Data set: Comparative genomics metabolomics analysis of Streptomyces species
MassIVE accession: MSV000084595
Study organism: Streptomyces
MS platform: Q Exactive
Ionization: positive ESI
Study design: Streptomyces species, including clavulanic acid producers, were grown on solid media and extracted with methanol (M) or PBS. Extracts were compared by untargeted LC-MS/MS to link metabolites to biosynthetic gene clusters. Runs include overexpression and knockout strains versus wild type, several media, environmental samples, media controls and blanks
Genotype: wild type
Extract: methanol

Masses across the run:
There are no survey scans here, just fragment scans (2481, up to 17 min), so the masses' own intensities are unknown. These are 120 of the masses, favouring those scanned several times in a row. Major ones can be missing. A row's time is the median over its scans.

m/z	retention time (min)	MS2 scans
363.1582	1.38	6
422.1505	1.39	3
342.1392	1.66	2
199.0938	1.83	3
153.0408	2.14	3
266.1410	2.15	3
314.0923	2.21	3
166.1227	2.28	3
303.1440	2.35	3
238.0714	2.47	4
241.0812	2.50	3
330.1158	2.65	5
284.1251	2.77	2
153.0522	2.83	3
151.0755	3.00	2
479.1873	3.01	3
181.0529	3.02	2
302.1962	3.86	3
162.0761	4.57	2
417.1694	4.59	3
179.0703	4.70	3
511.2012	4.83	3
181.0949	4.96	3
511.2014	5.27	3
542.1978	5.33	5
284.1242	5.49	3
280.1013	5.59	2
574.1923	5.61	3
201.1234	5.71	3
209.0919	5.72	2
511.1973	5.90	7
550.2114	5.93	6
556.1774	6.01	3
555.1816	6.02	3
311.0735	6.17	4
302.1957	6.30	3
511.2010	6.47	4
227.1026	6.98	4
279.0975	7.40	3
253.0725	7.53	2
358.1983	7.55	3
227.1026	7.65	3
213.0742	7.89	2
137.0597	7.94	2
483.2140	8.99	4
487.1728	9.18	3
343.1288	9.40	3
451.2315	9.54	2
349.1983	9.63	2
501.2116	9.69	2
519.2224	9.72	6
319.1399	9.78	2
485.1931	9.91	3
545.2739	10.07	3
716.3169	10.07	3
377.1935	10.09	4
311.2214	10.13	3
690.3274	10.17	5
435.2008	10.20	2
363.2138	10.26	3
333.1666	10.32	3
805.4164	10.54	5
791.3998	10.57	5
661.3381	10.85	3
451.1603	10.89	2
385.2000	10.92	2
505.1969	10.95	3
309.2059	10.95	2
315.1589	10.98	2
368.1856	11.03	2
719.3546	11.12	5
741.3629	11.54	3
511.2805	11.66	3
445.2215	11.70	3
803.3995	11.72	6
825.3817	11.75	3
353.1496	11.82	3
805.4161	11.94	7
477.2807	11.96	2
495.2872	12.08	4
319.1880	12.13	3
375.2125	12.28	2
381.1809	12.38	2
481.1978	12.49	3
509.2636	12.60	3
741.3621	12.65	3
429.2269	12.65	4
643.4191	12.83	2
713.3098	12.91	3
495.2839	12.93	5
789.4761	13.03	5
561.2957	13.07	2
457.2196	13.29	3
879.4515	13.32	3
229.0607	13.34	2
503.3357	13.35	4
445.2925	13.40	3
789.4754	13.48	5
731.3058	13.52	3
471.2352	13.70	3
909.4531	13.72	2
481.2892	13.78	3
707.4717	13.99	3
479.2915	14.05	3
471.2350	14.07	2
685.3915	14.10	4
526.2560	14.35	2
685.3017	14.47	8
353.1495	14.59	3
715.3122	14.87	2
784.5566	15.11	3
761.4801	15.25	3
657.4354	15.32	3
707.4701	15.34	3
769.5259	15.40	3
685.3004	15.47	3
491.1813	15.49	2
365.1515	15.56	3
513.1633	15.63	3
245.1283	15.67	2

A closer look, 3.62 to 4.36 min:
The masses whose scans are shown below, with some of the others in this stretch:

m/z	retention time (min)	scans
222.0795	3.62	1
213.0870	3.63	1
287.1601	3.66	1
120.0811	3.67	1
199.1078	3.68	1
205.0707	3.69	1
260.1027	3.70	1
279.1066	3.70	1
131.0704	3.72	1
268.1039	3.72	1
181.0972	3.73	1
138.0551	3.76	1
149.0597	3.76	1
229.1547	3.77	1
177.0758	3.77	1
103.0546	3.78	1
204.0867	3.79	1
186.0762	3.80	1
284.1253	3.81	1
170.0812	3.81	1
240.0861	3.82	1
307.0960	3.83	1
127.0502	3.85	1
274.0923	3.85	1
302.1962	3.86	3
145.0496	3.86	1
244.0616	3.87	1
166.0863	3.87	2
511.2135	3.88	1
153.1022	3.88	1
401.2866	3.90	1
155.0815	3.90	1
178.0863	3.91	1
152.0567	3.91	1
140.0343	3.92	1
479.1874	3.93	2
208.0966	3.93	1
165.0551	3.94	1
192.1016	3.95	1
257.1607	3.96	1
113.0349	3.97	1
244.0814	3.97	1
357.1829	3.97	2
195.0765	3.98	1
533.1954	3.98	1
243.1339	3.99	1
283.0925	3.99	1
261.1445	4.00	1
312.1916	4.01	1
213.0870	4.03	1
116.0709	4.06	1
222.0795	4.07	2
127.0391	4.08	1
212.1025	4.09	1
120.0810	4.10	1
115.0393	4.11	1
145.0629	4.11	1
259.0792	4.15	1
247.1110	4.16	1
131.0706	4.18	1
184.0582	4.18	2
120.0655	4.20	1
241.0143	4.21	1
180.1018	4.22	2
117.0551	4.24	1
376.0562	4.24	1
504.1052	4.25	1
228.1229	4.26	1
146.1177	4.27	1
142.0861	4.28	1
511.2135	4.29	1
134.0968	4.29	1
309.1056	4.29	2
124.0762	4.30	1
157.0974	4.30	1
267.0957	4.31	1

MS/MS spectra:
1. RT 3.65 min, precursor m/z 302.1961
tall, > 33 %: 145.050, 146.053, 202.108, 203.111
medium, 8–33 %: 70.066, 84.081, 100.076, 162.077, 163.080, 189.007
Tentative composition C15H28NO5+. (p = 0.69).
Peak assignments: 202.108: C9H16NO4+ (C6H12O lost); 162.077: C6H12NO4+ (C9H16O lost); 145.050: C6H9O4+ (C9H19NO lost); 100.076: C5H10NO+; 84.081: C5H10N+; 70.066: C4H8N+
Chance of each structure for C15H27NO5 [M+H]+: CC1(C)CC(O)CC(C)(C)N1C(CCCC(=O)O)C(=O)O (in silico) 0.06; CC1(C)CC(O)CC(C)(C)N1CCOC(=O)CCOC=O 0.05; CC1(C)CC(O)CC(C)(C)N1CCOC(=O)CCC(=O)O 0.03; not listed 0.86

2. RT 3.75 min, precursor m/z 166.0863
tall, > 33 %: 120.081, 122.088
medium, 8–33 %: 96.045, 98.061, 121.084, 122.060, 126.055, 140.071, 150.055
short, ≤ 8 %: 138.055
Likely Phenylalanine, NC(Cc1ccccc1)C(=O)O (C9H11NO2, [M+H]+). (p = 0.86).
Peak assignments: 150.055: C8H8NO2+ (CH4 lost); 140.071: C7H10NO2+ (C2H2 lost); 138.055: C7H8NO2+ (C2H4 lost); 126.055: C6H8NO2+ (C3H4 lost); 122.060: C7H8NO+ (C2H4O lost); 120.081: C8H10N+ phenylalanine immonium; 98.061: C5H8NO+ (C4H4O lost); 96.045: C5H6NO+ (C4H6O lost)
Chance of each structure for C9H11NO2 [M+H]+: Phenylalanine, NC(Cc1ccccc1)C(=O)O 0.86; not listed 0.14

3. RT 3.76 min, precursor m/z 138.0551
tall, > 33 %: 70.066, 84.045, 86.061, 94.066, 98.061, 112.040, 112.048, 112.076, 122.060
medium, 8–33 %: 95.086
Ion formula C7H8NO2+; adduct and structure open. Possibly formed in the source. (p = 0.93).
Peak assignments: 112.040: C5H6NO2+ (C2H2 lost); 94.066: C6H8N+ (CO2 lost); 84.045: C4H6NO+ (C3H2O lost)

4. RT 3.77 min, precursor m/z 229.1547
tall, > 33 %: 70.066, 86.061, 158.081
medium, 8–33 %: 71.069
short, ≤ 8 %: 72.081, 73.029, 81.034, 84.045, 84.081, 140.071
Ion formula C11H21N2O3+; adduct and structure open. Possibly formed in the source. (p = 0.94).
Peak assignments: 158.081: C7H12NO3+ (C4H9N lost); 140.071: C7H10NO2+ (C4H11NO lost); 86.061: C4H8NO+ (C7H13NO2 lost); 84.081: C5H10N+ (C6H11NO3 lost); 84.045: C4H6NO+ (C7H15NO2 lost); 81.034: C5H5O+ (C6H16N2O2 lost); 73.029: C3H5O2+ (C8H16N2O lost); 72.081: C4H10N+ (C7H11NO3 lost); 70.066: C4H8N+ (C7H13NO3 lost)

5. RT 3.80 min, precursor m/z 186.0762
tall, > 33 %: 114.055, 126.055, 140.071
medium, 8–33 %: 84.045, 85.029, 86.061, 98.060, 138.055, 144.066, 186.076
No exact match. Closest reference: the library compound, CC(=O)OCC(NC(C)C(=O)O)C(=O)O ([M+H]+ 220.0816), shifted by -34.0055 (-H2O2). Ion C8H12NO4+, neutral C8H11NO4. Treat the relationship as a lead only.
Peak assignments: 186.076: C8H12NO4+ precursor; 144.066: C6H10NO3+ (C2H2O lost); 140.071: C7H10NO2+ (CH2O2 lost); 126.055: C6H8NO2+ (C2H4O2 lost); 114.055: C5H8NO2+ (C3H4O2 lost); 98.060: C5H8NO+ (C3H4O3 lost); 86.061: C4H8NO+ (C4H4O3 lost); 84.045: C4H6NO+ (C4H6O3 lost)

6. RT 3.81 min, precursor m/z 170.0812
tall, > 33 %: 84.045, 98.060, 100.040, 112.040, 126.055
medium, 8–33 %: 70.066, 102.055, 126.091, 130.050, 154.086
Ion formula C8H12NO3+; adduct and structure open. (p = 0.99).
Peak assignments: 130.050: C5H8NO3+ (C3H4 lost); 126.091: C7H12NO+ (CO2 lost); 126.055: C6H8NO2+ (C2H4O lost); 112.040: C5H6NO2+ (C3H6O lost); 102.055: C4H8NO2+ (C4H4O lost); 100.040: C4H6NO2+ (C4H6O lost); 98.060: C5H8NO+ (C3H4O2 lost); 84.045: C4H6NO+ (C4H6O2 lost); 70.066: C4H8N+ (C4H4O3 lost)

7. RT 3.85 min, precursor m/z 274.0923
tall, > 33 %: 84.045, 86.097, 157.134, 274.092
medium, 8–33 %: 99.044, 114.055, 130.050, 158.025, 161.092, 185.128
Ion formula C11H16NO7+; adduct and structure open. (p = 0.98).
Peak assignments: 274.092: C11H16NO7+ precursor; 130.050: C5H8NO3+ (C6H8O4 lost); 114.055: C5H8NO2+ (C6H8O5 lost); 99.044: C5H7O2+ (C6H9NO5 lost); 86.097: C5H12N+ (C6H4O7 lost); 84.045: C4H6NO+ (C7H10O6 lost)

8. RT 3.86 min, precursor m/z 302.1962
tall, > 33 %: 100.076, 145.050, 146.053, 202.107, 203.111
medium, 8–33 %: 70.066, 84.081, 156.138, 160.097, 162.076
Tentative composition C15H28NO5+. (p = 0.69).
Peak assignments: 202.107: C9H16NO4+ (C6H12O lost); 162.076: C6H12NO4+ (C9H16O lost); 160.097: C7H14NO3+ (C8H14O2 lost); 156.138: C9H18NO+ (C6H10O4 lost); 145.050: C6H9O4+ (C9H19NO lost); 100.076: C5H10NO+; 84.081: C5H10N+; 70.066: C4H8N+
Chance of each structure for C15H27NO5 [M+H]+: CC1(C)CC(O)CC(C)(C)N1C(CCCC(=O)O)C(=O)O (in silico) 0.06; CC1(C)CC(O)CC(C)(C)N1CCOC(=O)CCOC=O 0.05; CC1(C)CC(O)CC(C)(C)N1CCOC(=O)CCC(=O)O 0.03; not listed 0.86

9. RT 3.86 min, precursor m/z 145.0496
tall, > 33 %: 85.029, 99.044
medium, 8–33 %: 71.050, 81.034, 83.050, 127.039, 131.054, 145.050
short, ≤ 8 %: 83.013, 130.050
Ion formula C6H9O4+; adduct and structure open. (p = 1.00).
Peak assignments: 145.050: C6H9O4+ precursor; 127.039: C6H7O3+ (H2O lost); 99.044: C5H7O2+ (CH2O2 lost); 85.029: C4H5O2+ (C2H4O2 lost); 83.050: C5H7O+ (CH2O3 lost); 81.034: C5H5O+ (CH2O2 + H2O lost); 71.050: C4H7O+ (C2H2O3 lost)

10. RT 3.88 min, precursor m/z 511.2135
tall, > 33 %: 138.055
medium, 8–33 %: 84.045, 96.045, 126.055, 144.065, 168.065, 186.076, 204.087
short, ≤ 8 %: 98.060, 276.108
Ion formula C20H35N2O13+; adduct and structure open. (p = 1.00).
Peak assignments: 276.108: C11H18NO7+; 204.087: C8H14NO5+; 186.076: C8H12NO4+; 168.065: C8H10NO3+; 144.065: C6H10NO3+; 138.055: C7H8NO2+; 126.055: C6H8NO2+; 98.060: C5H8NO+; 96.045: C5H6NO+; 84.045: C4H6NO+

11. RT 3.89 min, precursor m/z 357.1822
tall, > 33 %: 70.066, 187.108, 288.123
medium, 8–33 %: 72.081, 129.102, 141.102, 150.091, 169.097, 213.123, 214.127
Fragments with one fitting formula: 150.091 C9H12NO+, 141.102 C7H13N2O+, 129.102 C6H13N2O+.

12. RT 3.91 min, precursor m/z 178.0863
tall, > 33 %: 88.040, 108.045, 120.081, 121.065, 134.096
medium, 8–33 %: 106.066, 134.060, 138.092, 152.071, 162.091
Ion formula C10H12NO2+; adduct and structure open. (p = 0.99).
Peak assignments: 152.071: C8H10NO2+ (C2H2 lost); 134.096: C9H12N+ (CO2 lost); 134.060: C8H8NO+ (C2H4O lost); 121.065: C8H9O+ (C2H3NO lost); 120.081: C8H10N+ (C2H2O2 lost); 108.045: C6H6NO+ (C4H6O lost); 106.066: C7H8N+ (C3H4O2 lost); 88.040: C3H6NO2+ (C7H6 lost)

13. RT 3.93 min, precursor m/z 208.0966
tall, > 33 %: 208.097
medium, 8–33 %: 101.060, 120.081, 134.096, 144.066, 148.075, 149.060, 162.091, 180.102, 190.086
Ion formula C11H14NO3+; adduct and structure open. (p = 0.99).
Peak assignments: 208.097: C11H14NO3+ precursor; 190.086: C11H12NO2+ (H2O lost); 180.102: C10H14NO2+ (CO lost); 162.091: C10H12NO+ (CH2O2 lost); 149.060: C9H9O2+ (C2H5NO lost); 148.075: C9H10NO+ (C2H4O2 lost); 144.066: C6H10NO3+ (C5H4 lost); 134.096: C9H12N+ (C2H2O3 lost); 120.081: C8H10N+ (C3H4O3 lost); 101.060: C5H9O2+ (C6H5NO lost)
Chance of each structure: C#CCCC(=O)NC(CCC#C)C(=O)O as [M+H]+ (in silico) 0.18; O=C(O)C1CCCN1Cc1ccc(CO)o1 as [M+H-H2O]+ 0.13; not listed 0.69

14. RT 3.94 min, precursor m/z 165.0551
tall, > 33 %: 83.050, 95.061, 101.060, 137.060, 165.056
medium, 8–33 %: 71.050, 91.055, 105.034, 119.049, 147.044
Ion formula C9H9O3+; adduct and structure open. (p = 1.00).
Peak assignments: 165.056: C9H9O3+ precursor; 147.044: C9H7O2+ (H2O lost); 137.060: C8H9O2+ (CO lost); 119.049: C8H7O+ (CH2O2 lost); 105.034: C7H5O+ (C2H4O2 lost); 91.055: C7H7+ (C2H2O3 lost); 83.050: C5H7O+ (C4H2O2 lost)

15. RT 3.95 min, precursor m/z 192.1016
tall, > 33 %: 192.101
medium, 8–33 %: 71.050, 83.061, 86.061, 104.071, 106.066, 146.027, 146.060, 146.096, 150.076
Mass differences fit CH2O2 to 146.096, C2H6O to 146.060. Fragments with one fitting formula: 146.096 C10H12N+, 146.060 C9H8NO+, 106.066 C7H8N+, 104.071 C4H10NO2+, 83.061 C4H7N2+.

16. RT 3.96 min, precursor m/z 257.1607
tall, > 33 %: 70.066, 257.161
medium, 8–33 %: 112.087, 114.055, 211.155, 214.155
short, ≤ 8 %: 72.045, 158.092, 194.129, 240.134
Ion formula C11H21N4O3+; adduct and structure open. (p = 0.99). Likely class: Carboxylic acids and derivatives.
Peak assignments: 257.161: C11H21N4O3+ precursor; 240.134: C11H18N3O3+ (NH3 lost); 214.155: C10H20N3O2+ (HNCO lost); 211.155: C10H19N4O+ (CH2O2 lost); 194.129: C10H16N3O+ (CH5NO2 lost); 158.092: C6H12N3O2+ (C5H9NO lost); 114.055: C5H8NO2+ (C6H13N3O lost); 112.087: C5H10N3+ (C6H11NO3 lost); 72.045: C3H6NO+ (C8H15N3O2 lost); 70.066: C4H8N+ (C7H13N3O3 lost)

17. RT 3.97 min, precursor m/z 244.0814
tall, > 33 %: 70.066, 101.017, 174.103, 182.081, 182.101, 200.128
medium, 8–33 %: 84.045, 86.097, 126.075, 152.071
Fragments with one fitting formula: 152.071 C8H10NO2+, 86.097 C5H12N+, 84.045 C4H6NO+. Often a marker: 86.097 (leucine or isoleucine immonium), 84.045 (glutamate or glutamine fragment); isomers are possible.

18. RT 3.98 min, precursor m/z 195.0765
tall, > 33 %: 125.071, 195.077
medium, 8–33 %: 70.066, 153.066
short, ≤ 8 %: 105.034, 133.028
Ion formula C9H11N2O3+; adduct and structure open. (p = 1.00).
Peak assignments: 195.077: C9H11N2O3+ precursor; 153.066: C7H9N2O2+ (C2H2O lost); 125.071: C6H9N2O+ (C3H2O2 lost); 70.066: C4H8N+ (C5H3NO3 lost)

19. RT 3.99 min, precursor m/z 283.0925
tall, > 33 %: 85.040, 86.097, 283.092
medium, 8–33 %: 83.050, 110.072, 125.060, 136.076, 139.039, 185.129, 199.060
Tentative composition C12H15N2O6+. (p = 0.65).
Peak assignments: 283.092: C12H15N2O6+ precursor; 199.060: C9H11O5+ (C3H4N2O lost); 139.039: C7H7O3+ (C5H8N2O3 lost); 136.076: C8H10NO+ (C4H5NO5 lost); 125.060: C7H9O2+ (C5H6N2O4 lost); 85.040: C3H5N2O+ (C9H10O5 lost); 83.050: C5H7O+

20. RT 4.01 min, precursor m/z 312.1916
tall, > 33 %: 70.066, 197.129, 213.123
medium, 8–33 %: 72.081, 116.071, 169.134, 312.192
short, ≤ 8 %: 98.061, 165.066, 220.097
[M+H]+, C15H25N3O4, CC(C)C(N)C(=O)N1CCCC1C(=O)N1CCCC1C(=O)O, Val-pro-pro [level 2].
Peak assignments: 312.192: C15H26N3O4+ precursor; 213.123: C10H17N2O3+ (C5H9NO lost); 197.129: C10H17N2O2+ (C5H9NO2 lost); 169.134: C9H17N2O+ (C6H9NO3 lost); 116.071: C5H10NO2+ (C10H16N2O2 lost); 72.081: C4H10N+ valine immonium; 70.066: C4H8N+ pyrrolinium (proline/pyrrolidine immonium)

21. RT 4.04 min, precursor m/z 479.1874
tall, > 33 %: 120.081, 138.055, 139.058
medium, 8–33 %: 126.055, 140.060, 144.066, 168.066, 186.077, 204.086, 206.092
[M+H-H2O]+ of C19H32N2O13; probably (NAG)(NAM)-None, CC(=O)NC1C(OC2C(CO)OC(O)C(NC(C)=O)C2OC(C)C(=O)O)OC(CO)C(O)C1O or a near isomer. (p = 0.77).
Peak assignments: 204.086: C8H14NO5+; 186.077: C8H12NO4+; 168.066: C8H10NO3+; 144.066: C6H10NO3+; 138.055: C7H8NO2+; 126.055: C6H8NO2+; 120.081: C8H10N+
Chance of each structure: (NAG)(NAM)-None, CC(=O)NC1C(OC2C(CO)OC(O)C(NC(C)=O)C2OC(C)C(=O)O)OC(CO)C(O)C1O as [M+H-H2O]+ 0.12; (NAG)(anNAM)-None, CC(=O)NC1C(OC2C3COC(O3)C(NC(C)=O)C2OC(C)C(=O)O)OC(CO)C(O)C1O as [M+H]+ 0.04; not listed 0.84

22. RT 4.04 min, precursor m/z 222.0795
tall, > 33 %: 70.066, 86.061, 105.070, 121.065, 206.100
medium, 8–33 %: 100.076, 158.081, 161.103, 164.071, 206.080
C8H16NO4S+; most likely C8H15NO4S as [M+H]+. No structure assigned. A better scan would help confirm this. (p = 0.74).
Peak assignments: 158.081: C7H12NO3+ (CH4OS lost); 121.065: C8H9O+; 105.070: C8H9+; 100.076: C5H10NO+ (C3H6O3S lost); 86.061: C4H8NO+ (C4H8O3S lost); 70.066: C4H8N+ (C4H8O4S lost)

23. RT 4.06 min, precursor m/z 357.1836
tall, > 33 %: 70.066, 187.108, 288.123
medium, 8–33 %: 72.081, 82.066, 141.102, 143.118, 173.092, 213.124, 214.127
Fragments with one fitting formula: 173.092 C7H13N2O3+, 143.118 C7H15N2O+, 141.102 C7H13N2O+.

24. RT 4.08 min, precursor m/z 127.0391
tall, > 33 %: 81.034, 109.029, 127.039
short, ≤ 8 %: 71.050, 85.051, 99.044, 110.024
Ion formula C6H7O3+; adduct and structure open. (p = 1.00).
Peak assignments: 127.039: C6H7O3+ precursor; 109.029: C6H5O2+ (H2O lost); 99.044: C5H7O2+ (CO lost); 81.034: C5H5O+ (CH2O2 lost)

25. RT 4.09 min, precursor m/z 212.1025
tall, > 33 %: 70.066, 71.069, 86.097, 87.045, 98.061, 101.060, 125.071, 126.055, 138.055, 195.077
Tentative composition C9H14N3O3+. (p = 0.65).
Peak assignments: 195.077: C9H11N2O3+ (NH3 lost); 138.055: C7H8NO2+ (C2H6N2O lost); 126.055: C6H8NO2+ (C3H6N2O lost); 125.071: C6H9N2O+ (C3H5NO2 lost); 101.060: C5H9O2+ (C4H5N3O lost); 98.061: C5H8NO+ (C4H6N2O2 lost); 87.045: C4H7O2+ (C5H7N3O lost); 86.097: C5H12N+ (C4H2N2O3 lost); 70.066: C4H8N+ (C5H6N2O3 lost)

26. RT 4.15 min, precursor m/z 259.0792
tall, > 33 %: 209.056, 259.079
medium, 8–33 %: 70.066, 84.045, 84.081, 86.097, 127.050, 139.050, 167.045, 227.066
Fragments with one fitting formula: 139.050 C6H7N2O2+, 127.050 C5H7N2O2+, 84.081 C5H10N+, 84.045 C4H6NO+. Often a marker: 84.081 (lysine or pipecolate immonium), 84.045 (glutamate or glutamine fragment); isomers are possible.

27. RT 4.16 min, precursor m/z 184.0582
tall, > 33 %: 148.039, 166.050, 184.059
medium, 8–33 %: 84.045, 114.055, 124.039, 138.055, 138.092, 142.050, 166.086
Tentative composition C6H11NNaO4+. This ion alone may not settle the call.

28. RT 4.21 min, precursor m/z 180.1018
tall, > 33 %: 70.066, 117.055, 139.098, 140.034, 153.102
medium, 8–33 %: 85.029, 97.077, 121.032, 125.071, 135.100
C10H14NO2+; most likely C10H13NO2 as [M+H]+. No structure assigned. Much of the strong signal is not assigned to this ion.

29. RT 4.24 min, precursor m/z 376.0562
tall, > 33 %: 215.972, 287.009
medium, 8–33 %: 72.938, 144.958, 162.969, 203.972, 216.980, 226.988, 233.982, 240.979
Likely inorganic or metal-containing ion. (p = 0.65)

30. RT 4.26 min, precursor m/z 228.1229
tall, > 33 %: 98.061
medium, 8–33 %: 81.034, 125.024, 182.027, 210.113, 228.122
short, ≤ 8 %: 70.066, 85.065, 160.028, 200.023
Ion formula C11H18NO4+; adduct and structure open. (p = 0.99).
Peak assignments: 228.122: C11H18NO4+ precursor; 210.113: C11H16NO3+ (H2O lost); 125.024: C6H5O3+ (C5H13NO lost); 98.061: C5H8NO+ (C6H10O3 lost); 81.034: C5H5O+ (C6H13NO3 lost); 70.066: C4H8N+ (C7H10O4 lost)

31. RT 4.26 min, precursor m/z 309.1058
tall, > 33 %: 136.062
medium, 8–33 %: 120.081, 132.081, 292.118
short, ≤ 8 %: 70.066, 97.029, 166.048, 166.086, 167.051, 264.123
Ion formula C12H18N2NaO6+; adduct and structure open. This ion alone may not settle the call. (p = 0.91).
Peak assignments: 166.086: C9H12NO2+ (C3H6NNaO4 lost); 166.048: C6H9NNaO3+ (C6H9NO3 lost); 132.081: C9H10N+ (C3H8NNaO6 lost); 120.081: C8H10N+ (C4H8NNaO6 lost); 97.029: C5H5O2+; 70.066: C4H8N+

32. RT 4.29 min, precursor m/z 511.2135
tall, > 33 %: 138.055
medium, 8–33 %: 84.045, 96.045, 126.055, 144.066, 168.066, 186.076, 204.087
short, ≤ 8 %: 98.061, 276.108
Ion formula C20H35N2O13+; adduct and structure open. (p = 1.00).
Peak assignments: 204.087: C8H14NO5+; 186.076: C8H12NO4+; 168.066: C8H10NO3+; 144.066: C6H10NO3+; 138.055: C7H8NO2+; 126.055: C6H8NO2+; 98.061: C5H8NO+; 96.045: C5H6NO+; 84.045: C4H6NO+

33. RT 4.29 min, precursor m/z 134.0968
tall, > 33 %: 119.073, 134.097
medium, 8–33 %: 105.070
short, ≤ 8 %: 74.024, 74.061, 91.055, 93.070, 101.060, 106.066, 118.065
Ion formula C9H12N+; adduct and structure open. (p = 1.00).
Peak assignments: 134.097: C9H12N+ precursor; 119.073: C8H9N+•; 118.065: C8H8N+ (CH4 lost); 106.066: C7H8N+ (C2H4 lost); 105.070: C8H9+ (CH3N lost); 93.070: C7H9+ (C2H3N lost); 91.055: C7H7+ (C2H5N lost)
Chance of each structure: Halostachine, CNCC(O)c1ccccc1 as [M+H-H2O]+ 0.08; 2-methyl-1H-azonine, Cc1ccccccc[nH]1 as [M+H]+ 0.06; 3-methyl-1H-azonine, Cc1cccccc[nH]c1 as [M+H]+ 0.04; not listed 0.82

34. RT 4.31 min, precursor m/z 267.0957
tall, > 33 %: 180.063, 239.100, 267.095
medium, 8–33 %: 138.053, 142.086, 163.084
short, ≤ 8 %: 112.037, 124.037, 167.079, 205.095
Mass differences fit CO to 239.100. Fragments with one fitting formula: 142.086 C7H12NO2+.

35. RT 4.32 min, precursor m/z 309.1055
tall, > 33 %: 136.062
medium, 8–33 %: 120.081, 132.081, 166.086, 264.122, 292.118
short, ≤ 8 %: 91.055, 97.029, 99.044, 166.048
Ion formula C12H18N2NaO6+; adduct and structure open. This ion alone may not settle the call. (p = 0.94).
Peak assignments: 166.086: C9H12NO2+ (C3H6NNaO4 lost); 166.048: C6H9NNaO3+ (C6H9NO3 lost); 132.081: C9H10N+ (C3H8NNaO6 lost); 120.081: C8H10N+ (C4H8NNaO6 lost); 99.044: C5H7O2+; 97.029: C5H5O2+; 91.055: C7H7+

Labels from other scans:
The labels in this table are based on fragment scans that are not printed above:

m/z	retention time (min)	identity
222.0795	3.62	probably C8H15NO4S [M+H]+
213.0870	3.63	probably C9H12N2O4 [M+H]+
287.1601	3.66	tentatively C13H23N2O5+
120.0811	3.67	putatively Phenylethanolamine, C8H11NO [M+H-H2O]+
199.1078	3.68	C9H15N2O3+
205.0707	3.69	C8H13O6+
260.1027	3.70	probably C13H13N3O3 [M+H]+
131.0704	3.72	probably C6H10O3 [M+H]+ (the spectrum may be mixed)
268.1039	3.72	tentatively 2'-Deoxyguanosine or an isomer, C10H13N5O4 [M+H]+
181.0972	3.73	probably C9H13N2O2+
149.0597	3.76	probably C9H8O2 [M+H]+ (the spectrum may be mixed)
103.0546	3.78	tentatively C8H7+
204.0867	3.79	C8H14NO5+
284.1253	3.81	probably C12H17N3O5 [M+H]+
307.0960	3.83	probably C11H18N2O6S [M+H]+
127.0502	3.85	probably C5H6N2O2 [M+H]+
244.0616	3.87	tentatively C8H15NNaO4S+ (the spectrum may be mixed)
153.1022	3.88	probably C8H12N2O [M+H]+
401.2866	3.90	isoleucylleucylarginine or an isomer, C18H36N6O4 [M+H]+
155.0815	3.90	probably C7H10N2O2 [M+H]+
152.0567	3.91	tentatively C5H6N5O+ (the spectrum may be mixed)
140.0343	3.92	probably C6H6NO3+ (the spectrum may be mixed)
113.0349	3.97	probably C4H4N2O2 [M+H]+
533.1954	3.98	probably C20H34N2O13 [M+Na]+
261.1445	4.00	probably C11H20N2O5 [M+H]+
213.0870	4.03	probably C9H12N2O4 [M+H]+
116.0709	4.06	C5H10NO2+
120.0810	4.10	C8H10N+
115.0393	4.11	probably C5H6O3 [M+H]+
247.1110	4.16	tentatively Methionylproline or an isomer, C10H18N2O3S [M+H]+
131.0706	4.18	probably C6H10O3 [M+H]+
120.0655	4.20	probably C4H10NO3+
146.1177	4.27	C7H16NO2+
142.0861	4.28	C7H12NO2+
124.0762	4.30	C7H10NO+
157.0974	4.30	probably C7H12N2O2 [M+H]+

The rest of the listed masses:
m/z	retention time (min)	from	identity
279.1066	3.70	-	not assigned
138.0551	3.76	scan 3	C7H8NO2+
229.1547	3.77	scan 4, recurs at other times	C11H21N2O3+ (perhaps background, or a peak's tail)
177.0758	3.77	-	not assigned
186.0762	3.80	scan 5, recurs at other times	probably C8H11NO4 [M+H]+ (perhaps background, or a peak's tail)
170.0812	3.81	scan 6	C8H12NO3+
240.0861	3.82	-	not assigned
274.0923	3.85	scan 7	C11H16NO7+
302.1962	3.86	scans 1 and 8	tentatively C15H28NO5+
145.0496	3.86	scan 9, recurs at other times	C6H9O4+ (perhaps background, or a peak's tail)
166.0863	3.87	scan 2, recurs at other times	likely Phenylalanine, C9H11NO2 [M+H]+ (perhaps background, or a peak's tail)
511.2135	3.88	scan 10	C20H35N2O13+
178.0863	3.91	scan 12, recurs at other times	C10H12NO2+ (perhaps background, or a peak's tail)
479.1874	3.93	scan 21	likely (NAG)(NAM)-None or an isomer, C19H32N2O13 [M+H-H2O]+
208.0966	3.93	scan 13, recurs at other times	C11H14NO3+ (perhaps background, or a peak's tail)
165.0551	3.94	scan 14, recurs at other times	C9H9O3+ (perhaps background, or a peak's tail)
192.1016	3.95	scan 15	not assigned
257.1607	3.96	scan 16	C11H21N4O3+
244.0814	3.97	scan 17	not assigned
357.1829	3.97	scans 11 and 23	not assigned
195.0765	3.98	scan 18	C9H11N2O3+
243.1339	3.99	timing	probably [M+H-H2O]+ of the molecule that gives 261.1445 (C11H20N2O5)
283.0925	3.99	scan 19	tentatively C12H15N2O6+
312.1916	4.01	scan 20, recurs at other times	putatively Val-pro-pro, C15H25N3O4 [M+H]+ (perhaps background, or a peak's tail)
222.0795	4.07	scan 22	probably C8H15NO4S [M+H]+
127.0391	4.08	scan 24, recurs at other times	C6H7O3+ (perhaps background, or a peak's tail)
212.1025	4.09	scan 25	tentatively C9H14N3O3+
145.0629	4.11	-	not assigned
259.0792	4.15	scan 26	not assigned
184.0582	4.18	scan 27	tentatively C6H11NNaO4+
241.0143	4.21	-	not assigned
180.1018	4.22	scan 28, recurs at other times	probably C10H13NO2 [M+H]+ (the spectrum may be mixed) (perhaps background, or a peak's tail)
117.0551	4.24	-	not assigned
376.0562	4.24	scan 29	probably an inorganic or metal-containing ion
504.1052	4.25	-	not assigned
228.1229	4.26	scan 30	C11H18NO4+
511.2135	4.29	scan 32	C20H35N2O13+
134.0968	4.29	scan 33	C9H12N+
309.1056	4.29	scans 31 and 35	probably C12H18N2NaO6+
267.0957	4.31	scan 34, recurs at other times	not assigned (perhaps background, or a peak's tail)

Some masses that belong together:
- At 4.00 min, 2 masses probably come from one molecule, C11H20N2O5: 261.1445 [M+H]+ and 243.1339 [M+H-H2O]+.